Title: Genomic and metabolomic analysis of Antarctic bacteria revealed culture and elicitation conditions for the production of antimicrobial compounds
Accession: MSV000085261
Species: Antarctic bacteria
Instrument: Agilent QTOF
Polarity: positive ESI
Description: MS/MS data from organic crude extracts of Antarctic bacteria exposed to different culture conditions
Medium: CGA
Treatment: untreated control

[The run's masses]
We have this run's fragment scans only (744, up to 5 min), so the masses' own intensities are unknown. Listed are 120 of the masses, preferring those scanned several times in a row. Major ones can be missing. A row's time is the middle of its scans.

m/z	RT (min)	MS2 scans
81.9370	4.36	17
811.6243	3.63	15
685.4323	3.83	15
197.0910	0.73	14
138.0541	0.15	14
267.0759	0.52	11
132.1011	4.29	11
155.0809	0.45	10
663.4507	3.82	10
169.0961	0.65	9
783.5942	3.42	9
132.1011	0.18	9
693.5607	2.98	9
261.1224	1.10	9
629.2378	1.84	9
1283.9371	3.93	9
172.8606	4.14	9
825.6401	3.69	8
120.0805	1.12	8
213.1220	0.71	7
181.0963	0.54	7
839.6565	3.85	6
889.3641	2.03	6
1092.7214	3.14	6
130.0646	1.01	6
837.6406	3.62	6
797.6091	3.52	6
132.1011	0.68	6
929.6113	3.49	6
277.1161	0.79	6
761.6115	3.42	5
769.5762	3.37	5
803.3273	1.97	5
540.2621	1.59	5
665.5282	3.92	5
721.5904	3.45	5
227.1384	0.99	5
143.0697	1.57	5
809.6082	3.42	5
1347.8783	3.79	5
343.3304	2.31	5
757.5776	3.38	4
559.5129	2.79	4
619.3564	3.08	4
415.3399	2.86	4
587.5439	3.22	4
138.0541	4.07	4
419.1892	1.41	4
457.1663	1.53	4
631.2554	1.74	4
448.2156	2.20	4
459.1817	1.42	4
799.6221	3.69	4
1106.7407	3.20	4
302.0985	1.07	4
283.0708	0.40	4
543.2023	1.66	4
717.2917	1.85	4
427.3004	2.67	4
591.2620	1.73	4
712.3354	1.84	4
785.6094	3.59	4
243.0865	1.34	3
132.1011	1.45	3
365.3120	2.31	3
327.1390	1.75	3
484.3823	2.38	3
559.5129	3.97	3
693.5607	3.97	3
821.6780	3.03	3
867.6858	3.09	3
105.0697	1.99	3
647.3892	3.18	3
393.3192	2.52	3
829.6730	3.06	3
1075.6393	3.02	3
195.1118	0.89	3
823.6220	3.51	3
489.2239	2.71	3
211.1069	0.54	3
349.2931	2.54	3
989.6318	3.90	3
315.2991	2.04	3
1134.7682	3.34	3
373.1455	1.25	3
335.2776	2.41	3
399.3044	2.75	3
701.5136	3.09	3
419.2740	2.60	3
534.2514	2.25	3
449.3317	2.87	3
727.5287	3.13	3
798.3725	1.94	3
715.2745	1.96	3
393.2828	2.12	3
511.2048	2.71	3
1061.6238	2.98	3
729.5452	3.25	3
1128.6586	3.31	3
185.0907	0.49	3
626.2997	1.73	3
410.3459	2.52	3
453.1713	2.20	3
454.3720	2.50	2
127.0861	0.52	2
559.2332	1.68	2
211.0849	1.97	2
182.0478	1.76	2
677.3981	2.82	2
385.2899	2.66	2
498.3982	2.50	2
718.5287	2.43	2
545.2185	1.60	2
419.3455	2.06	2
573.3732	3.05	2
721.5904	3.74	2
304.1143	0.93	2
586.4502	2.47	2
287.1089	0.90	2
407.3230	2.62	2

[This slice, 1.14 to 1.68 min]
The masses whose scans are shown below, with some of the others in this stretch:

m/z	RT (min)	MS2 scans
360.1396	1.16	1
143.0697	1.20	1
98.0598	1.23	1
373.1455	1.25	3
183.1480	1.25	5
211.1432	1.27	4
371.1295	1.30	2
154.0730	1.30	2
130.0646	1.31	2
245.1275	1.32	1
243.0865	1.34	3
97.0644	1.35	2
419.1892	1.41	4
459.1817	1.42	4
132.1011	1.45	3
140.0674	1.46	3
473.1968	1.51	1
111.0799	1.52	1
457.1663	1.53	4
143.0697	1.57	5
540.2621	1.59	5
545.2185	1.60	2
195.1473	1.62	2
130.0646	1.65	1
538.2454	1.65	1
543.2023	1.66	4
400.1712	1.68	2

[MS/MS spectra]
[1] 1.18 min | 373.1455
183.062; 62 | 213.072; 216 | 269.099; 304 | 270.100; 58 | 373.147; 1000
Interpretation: Tentative composition C15H26NaO9+. (p = 0.68).
Structure candidates for C15H26O9 [M+Na]+, most likely first:
- CC(O)CC(=O)OC(C)CC(=O)OC(C)CC(=O)OCC(O)CO (8%)
- 2,3-bis(3-hydroxybutanoyloxy)propyl 3-hydroxybutanoate, CC(O)CC(=O)OCC(COC(=O)CC(C)O)OC(=O)CC(C)O (5%)
- not listed (87%)
Annotated peaks:
- m/z 373.147 C15H26NaO9+ (precursor)
- m/z 213.072 C8H14NaO5+
- m/z 183.062 C7H12NaO4+

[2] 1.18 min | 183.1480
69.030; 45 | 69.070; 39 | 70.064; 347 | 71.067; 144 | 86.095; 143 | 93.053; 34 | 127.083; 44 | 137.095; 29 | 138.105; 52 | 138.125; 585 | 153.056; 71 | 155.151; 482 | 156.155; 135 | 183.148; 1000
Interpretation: Ion formula C10H19N2O+; adduct and structure open. A better scan would help confirm this.

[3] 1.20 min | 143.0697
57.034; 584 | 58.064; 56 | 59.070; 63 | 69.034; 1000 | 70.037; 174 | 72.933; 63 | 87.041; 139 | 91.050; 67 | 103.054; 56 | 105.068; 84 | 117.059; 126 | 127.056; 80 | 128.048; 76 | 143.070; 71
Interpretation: Likely formula C7H10O3 ([M+H]+, ion C7H11O3+). A better scan would help confirm this. (p = 0.84).
Structure candidates for C7H10O3 [M+H]+, most likely first:
- Glycidyl methacrylate, C=C(C)C(=O)OCC1CO1 (35%)
- 2,3-dihydrofuran-3-yl propanoate, CCC(=O)OC1C=COC1 (3%)
- not listed (62%)
Annotated peaks:
- m/z 143.070 C7H11O3+ (precursor)
- m/z 69.034 C4H5O+ (C3H6O2 lost)
- m/z 57.034 C3H5O+ (C4H6O2 lost)

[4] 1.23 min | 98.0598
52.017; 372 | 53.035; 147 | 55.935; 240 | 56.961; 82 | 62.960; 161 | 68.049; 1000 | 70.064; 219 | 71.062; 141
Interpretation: Ion formula C5H8NO+; adduct and structure open. Possibly formed in the source. (p = 0.99).
Annotated peaks:
- m/z 70.064 C4H8N+ (CO lost)
- m/z 68.049 C4H6N+ (CH2O lost)
- m/z 52.017 C3H2N+ (C2H6O lost)

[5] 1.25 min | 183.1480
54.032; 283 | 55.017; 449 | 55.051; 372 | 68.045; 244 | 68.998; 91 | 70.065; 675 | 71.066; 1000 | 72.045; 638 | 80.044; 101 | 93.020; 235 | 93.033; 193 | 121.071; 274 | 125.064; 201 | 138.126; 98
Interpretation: Ion formula C10H19N2O+; adduct and structure open. A better scan would help confirm this. Some main peaks are unassigned, so the spectrum may be mixed.

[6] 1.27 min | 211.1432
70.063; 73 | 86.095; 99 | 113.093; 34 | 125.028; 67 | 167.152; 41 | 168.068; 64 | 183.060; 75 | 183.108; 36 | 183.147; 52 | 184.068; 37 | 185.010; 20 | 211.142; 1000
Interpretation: Likely formula C11H18N2O2 ([M+H]+, ion C11H19N2O2+).

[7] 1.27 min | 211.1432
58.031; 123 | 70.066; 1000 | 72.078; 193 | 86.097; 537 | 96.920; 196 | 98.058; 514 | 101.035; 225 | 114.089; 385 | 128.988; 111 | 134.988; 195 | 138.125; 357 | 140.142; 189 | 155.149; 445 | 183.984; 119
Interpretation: Tentatively Cyclo(proline-leucine), CC(C)CC1NC(=O)C2CCCN2C1=O or a related isomer (C11H18N2O2, [M+H]+). (p = 0.56). Likely class: Carboxylic acids and derivatives.
Annotated peaks:
- m/z 140.142 C9H18N+ (C2HNO2 lost)
- m/z 101.035 C3H5N2O2+
- m/z 98.058 C5H8NO+
- m/z 86.097 C5H12N+
- m/z 70.066 C4H8N+

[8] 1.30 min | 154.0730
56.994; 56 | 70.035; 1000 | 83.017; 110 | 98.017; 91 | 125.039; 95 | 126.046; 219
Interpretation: Tentative composition C5H8N5O+. A better scan would help confirm this.

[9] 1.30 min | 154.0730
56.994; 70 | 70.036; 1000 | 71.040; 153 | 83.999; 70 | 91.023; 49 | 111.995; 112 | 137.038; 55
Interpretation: Tentative composition C5H8N5O+. A better scan would help confirm this. Some main peaks are unassigned, so the spectrum may be mixed.

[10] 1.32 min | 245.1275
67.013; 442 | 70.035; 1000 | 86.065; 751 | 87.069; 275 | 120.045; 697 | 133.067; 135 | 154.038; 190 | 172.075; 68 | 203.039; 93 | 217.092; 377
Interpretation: Tentative composition C14H17N2O2+. A better scan would help confirm this.

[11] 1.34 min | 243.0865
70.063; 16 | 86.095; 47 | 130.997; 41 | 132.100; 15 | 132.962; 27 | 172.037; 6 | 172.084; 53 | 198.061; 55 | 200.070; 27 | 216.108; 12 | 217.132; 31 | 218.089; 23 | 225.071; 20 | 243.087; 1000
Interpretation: Tentative composition C12H11N4O2+.

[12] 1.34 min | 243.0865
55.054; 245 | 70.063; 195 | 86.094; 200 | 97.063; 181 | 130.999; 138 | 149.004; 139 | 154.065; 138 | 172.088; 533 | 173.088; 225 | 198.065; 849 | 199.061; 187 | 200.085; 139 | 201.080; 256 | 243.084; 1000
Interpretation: Tentatively lumichrome, Cc1cc2nc3[nH]c(=O)[nH]c(=O)c3nc2cc1C (C12H10N4O2, [M+H]+). (p = 0.59). Likely class: Pteridines and derivatives.
Structure candidates for C12H10N4O2 [M+H]+, most likely first:
- lumichrome, Cc1cc2nc3[nH]c(=O)[nH]c(=O)c3nc2cc1C (59%)
- not listed (41%)
Annotated peaks:
- m/z 243.084 C12H11N4O2+ (precursor)
- m/z 199.061 C10H7N4O+ (C2H4O lost)
- m/z 198.065 C11H8N3O+ (CH3NO lost)
- m/z 172.088 C10H10N3+ (C2HNO2 lost)
- m/z 154.065 C11H8N+ (CH3N3O2 lost)
- m/z 55.054 C4H7+

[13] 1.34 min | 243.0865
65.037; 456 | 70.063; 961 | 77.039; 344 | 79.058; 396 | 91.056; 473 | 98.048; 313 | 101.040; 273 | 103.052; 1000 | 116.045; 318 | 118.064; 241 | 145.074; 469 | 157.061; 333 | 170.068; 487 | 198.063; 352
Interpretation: Best structure, with high confidence: lumichrome, Cc1cc2nc3[nH]c(=O)[nH]c(=O)c3nc2cc1C (C12H10N4O2, [M+H]+). Some main peaks are unassigned, so the spectrum may be mixed.

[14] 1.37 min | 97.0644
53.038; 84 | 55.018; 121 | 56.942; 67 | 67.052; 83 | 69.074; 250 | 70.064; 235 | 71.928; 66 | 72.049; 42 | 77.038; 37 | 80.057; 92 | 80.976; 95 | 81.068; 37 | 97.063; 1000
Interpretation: Neutral losses: C3H6 to 55.018. By mass alone: 55.018 C3H3O+. Formula: undetermined. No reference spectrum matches.

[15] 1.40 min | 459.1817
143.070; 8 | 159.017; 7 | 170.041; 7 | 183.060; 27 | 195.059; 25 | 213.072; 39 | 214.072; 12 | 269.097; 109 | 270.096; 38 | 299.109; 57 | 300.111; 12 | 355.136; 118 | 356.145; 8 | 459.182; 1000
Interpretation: Tentatively CC(O)CC(=O)OC(C)CC(=O)OC(C)CC(=O)OC(C)CC(=O)OCC(O)CO or a related isomer (C19H32O11, [M+Na]+). (p = 0.51). Likely class: Carboxylic acids and derivatives.
Structure candidates for C19H32O11 [M+Na]+, most likely first:
- CC(O)CC(=O)OC(C)CC(=O)OC(C)CC(=O)OC(C)CC(=O)OCC(O)CO (39%)
- not listed (61%)
Annotated peaks:
- m/z 459.182 C19H32NaO11+ (precursor)
- m/z 269.097 C11H18NaO6+
- m/z 213.072 C8H14NaO5+
- m/z 143.070 C7H11O3+

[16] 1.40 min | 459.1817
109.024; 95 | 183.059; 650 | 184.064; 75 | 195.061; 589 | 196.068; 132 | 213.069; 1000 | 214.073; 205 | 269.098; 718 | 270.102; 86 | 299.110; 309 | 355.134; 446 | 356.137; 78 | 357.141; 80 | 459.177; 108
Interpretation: Likely formula C19H32O11 ([M+Na]+, ion C19H32NaO11+). (p = 0.92). Likely class: Carboxylic acids and derivatives. A better scan would help confirm this.
Structure candidates for C19H32O11 [M+Na]+, most likely first:
- CC(O)CC(=O)OC(C)CC(=O)OC(C)CC(=O)OC(C)CC(=O)OCC(O)CO (35%)
- not listed (65%)
Annotated peaks:
- m/z 459.177 C19H32NaO11+ (precursor)
- m/z 355.134 C15H24NaO8+
- m/z 269.098 C11H18NaO6+
- m/z 195.061 C8H12NaO4+
- m/z 109.024 C4H6NaO2+

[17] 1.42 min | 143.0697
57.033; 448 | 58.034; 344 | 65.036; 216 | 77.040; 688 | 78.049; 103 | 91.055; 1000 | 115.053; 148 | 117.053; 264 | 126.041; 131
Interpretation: Likely formula C7H10O3 ([M+H]+, ion C7H11O3+).

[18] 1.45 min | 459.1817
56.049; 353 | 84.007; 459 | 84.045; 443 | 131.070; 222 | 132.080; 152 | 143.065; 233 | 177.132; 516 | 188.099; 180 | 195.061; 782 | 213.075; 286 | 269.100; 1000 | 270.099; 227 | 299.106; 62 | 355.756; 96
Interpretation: Ion formula C19H32NaO11+; adduct and structure open. A better scan would help confirm this. Some main peaks are unassigned, so the spectrum may be mixed.

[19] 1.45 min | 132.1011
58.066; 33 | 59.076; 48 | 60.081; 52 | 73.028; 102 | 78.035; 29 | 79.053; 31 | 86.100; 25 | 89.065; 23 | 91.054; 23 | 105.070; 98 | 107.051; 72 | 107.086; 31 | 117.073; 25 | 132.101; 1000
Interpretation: Ion formula C6H14NO2+; adduct and structure open. A better scan would help confirm this.

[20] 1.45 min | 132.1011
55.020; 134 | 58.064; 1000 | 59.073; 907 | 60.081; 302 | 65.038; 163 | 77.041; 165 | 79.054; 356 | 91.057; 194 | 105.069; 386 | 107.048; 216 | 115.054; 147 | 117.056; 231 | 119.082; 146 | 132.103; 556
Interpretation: By mass alone: 60.081 C3H10N+, 58.064 C3H8N+. Formula: undetermined. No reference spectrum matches.

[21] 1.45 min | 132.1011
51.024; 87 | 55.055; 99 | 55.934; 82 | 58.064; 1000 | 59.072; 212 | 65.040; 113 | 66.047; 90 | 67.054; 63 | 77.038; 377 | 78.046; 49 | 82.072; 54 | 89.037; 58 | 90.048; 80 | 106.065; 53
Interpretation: Ion formula C6H14NO2+; adduct and structure open. A better scan would help confirm this. (p = 0.97).
Annotated peaks:
- m/z 67.054 C5H7+
- m/z 58.064 C3H8N+ (C3H6O2 lost)
- m/z 55.055 C4H7+ (C2H7NO2 lost)

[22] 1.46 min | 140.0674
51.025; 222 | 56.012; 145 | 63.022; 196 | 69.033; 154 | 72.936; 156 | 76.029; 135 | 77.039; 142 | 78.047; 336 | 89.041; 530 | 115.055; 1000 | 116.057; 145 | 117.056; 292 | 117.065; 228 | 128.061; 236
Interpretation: Tentative composition C5H11NNaO2+. A better scan would help confirm this. Some main peaks are unassigned, so the spectrum may be mixed.

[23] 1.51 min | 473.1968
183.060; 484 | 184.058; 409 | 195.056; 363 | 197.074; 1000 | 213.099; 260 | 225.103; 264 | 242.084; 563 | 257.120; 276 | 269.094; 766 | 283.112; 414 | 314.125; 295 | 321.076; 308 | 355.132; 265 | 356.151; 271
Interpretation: Formula: undetermined. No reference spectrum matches.

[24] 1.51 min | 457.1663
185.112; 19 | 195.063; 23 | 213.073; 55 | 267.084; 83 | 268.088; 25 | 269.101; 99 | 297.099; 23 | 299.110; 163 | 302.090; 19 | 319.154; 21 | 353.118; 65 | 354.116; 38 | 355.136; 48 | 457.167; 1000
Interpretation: Formula: undetermined. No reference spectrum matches.

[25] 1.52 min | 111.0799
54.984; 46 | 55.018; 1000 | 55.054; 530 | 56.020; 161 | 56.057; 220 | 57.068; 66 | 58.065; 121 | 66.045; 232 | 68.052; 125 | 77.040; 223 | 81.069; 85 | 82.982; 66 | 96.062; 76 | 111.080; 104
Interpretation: Likely formula C7H10O ([M+H]+, ion C7H11O+). (p = 0.72).
Structure candidates, most likely first:
- 2-butylcycloprop-2-en-1-one, CCCCc1cc1=O as [M+H]+ (18%)
- 3-prop-2-enylcyclobutan-1-one, C=CCC1CC(=O)C1 as [M+H]+ (9%)
- Butyl acrylate, C=CC(=O)OCCCC as [M+H-H2O]+ (8%)
- not listed (65%)
Annotated peaks:
- m/z 111.080 C7H11O+ (precursor)
- m/z 81.069 C6H9+ (CH2O lost)
- m/z 57.068 C4H9+ (C3H2O lost)
- m/z 55.054 C4H7+ (C3H4O lost)
- m/z 55.018 C3H3O+ (C4H8 lost)

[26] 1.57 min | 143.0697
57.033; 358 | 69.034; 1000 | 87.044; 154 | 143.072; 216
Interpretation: Ion formula C7H11O3+; adduct and structure open. (p = 1.00).
Structure candidates, most likely first:
- Glycidyl methacrylate, C=C(C)C(=O)OCC1CO1 as [M+H]+ (28%)
- 3,3-dihydroxypropyl (E)-but-2-enoate, CC=CC(=O)OCCC(O)O as [M+H-H2O]+ (6%)
- 1,3-dihydroxypropan-2-yl (Z)-but-2-enoate, CC=CC(=O)OC(CO)CO as [M+H-H2O]+ (5%)
- 2,3-dihydroxypropyl 2-methylprop-2-enoate, C=C(C)C(=O)OCC(O)CO as [M+H-H2O]+ (5%)
- 3,3-dihydroxypropyl 2-methylprop-2-enoate, C=C(C)C(=O)OCCC(O)O as [M+H-H2O]+ (5%)
- not listed (51%)
Annotated peaks:
- m/z 87.044 C4H7O2+ (C3H4O lost)
- m/z 69.034 C4H5O+ (C3H6O2 lost)
- m/z 57.033 C3H5O+ (C4H6O2 lost)

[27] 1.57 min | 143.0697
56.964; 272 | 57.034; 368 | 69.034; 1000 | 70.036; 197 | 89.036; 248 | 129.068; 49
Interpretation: Ion formula C7H11O3+; adduct and structure open. A better scan would help confirm this. (p = 0.97).
Structure candidates, most likely first:
- Glycidyl methacrylate, C=C(C)C(=O)OCC1CO1 as [M+H]+ (18%)
- 1,3-dihydroxypropan-2-yl (Z)-but-2-enoate, CC=CC(=O)OC(CO)CO as [M+H-H2O]+ (3%)
- not listed (79%)
Annotated peaks:
- m/z 69.034 C4H5O+ (C3H6O2 lost)
- m/z 57.034 C3H5O+ (C4H6O2 lost)

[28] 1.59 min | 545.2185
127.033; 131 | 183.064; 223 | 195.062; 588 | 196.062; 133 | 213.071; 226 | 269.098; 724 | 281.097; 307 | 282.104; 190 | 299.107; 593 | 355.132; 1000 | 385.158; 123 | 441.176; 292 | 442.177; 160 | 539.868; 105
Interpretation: Likely formula C23H38O13 ([M+Na]+, ion C23H38NaO13+). (p = 0.96). Likely class: Carboxylic acids and derivatives.
Annotated peaks:
- m/z 441.176 C21H29O10+
- m/z 355.132 C15H24NaO8+
- m/z 195.062 C8H12NaO4+

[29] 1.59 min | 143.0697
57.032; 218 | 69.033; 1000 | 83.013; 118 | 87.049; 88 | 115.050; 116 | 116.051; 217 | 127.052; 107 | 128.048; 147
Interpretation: Tentatively Glycidyl methacrylate, C=C(C)C(=O)OCC1CO1 (C7H10O3, [M+H]+). (p = 0.52).
Structure candidates for C7H10O3 [M+H]+, most likely first:
- Glycidyl methacrylate, C=C(C)C(=O)OCC1CO1 (52%)
- oxetan-2-yl but-2-enoate, CC=CC(=O)OC1CCO1 (4%)
- not listed (44%)
Annotated peaks:
- m/z 83.013 C4H3O2+ (C3H8O lost)
- m/z 69.033 C4H5O+ (C3H6O2 lost)
- m/z 57.032 C3H5O+ (C4H6O2 lost)

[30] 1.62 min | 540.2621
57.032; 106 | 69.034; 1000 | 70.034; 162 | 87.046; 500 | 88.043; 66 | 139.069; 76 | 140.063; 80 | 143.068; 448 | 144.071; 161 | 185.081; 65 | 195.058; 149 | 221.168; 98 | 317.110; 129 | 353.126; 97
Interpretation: Comes out with scan 28, and the two masses fit one molecule, C23H38O13, as [M+Na]+ there and [M+NH4]+ here. The ion is then C23H42NO13+.
Annotated peaks:
- m/z 185.081 C9H13O4+
- m/z 143.068 C7H11O3+
- m/z 69.034 C4H5O+
- m/z 57.032 C3H5O+

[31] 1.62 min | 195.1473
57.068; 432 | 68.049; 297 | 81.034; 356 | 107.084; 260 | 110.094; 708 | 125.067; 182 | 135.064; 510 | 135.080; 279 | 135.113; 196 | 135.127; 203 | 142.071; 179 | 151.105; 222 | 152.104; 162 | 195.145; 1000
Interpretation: Neutral losses: C2H4O2 to 135.127. Formula: undetermined. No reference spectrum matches.

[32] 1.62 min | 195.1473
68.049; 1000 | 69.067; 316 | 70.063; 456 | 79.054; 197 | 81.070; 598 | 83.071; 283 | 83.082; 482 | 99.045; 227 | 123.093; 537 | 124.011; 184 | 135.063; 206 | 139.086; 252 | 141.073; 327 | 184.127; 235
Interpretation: Ion formula C11H19N2O+; adduct and structure open. A better scan would help confirm this. Some main peaks are unassigned, so the spectrum may be mixed.

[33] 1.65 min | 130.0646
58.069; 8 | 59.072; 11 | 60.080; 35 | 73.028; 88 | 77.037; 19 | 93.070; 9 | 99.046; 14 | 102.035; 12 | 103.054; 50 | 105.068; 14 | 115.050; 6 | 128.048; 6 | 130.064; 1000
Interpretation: Ion formula C9H8N+; adduct and structure open. A better scan would help confirm this.

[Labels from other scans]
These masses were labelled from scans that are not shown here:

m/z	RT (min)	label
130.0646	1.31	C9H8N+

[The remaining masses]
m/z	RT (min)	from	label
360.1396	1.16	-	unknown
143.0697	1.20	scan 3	probably C7H10O3 [M+H]+
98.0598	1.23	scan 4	C5H8NO+
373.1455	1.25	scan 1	tentatively C15H26NaO9+
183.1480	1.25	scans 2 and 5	probably C10H19N2O+
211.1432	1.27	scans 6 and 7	tentatively Cyclo(proline-leucine) or an isomer, C11H18N2O2 [M+H]+
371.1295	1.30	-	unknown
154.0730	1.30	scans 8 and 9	tentatively C5H8N5O+
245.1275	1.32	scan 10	tentatively C14H17N2O2+
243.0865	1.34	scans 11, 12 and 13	likely lumichrome, C12H10N4O2 [M+H]+ (the spectrum may be mixed)
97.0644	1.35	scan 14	unknown
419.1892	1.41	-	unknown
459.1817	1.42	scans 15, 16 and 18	tentatively CC(O)CC(=O)OC(C)CC(=O)OC(C)CC(=O)OC(C)CC(=O)OCC(O)CO or an isomer, C19H32O11 [M+Na]+
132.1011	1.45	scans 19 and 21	probably C6H14NO2+
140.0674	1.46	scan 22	tentatively C5H11NNaO2+ (the spectrum may be mixed)
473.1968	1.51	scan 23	unknown
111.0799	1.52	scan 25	probably C7H10O [M+H]+
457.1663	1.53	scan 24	unknown
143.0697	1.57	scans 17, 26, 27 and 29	tentatively Glycidyl methacrylate, C7H10O3 [M+H]+
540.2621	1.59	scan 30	probably C23H38O13 [M+NH4]+
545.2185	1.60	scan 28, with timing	probably [M+Na]+ of the molecule that gives 540.2621 (C23H38O13)
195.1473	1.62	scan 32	probably C11H19N2O+ (the spectrum may be mixed)
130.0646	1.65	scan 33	probably C9H8N+
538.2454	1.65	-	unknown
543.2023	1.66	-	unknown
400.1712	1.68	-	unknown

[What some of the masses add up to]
- At 1.59 min, 2 masses probably come from one molecule, C23H38O13: 540.2621 [M+NH4]+ and 545.2185 [M+Na]+.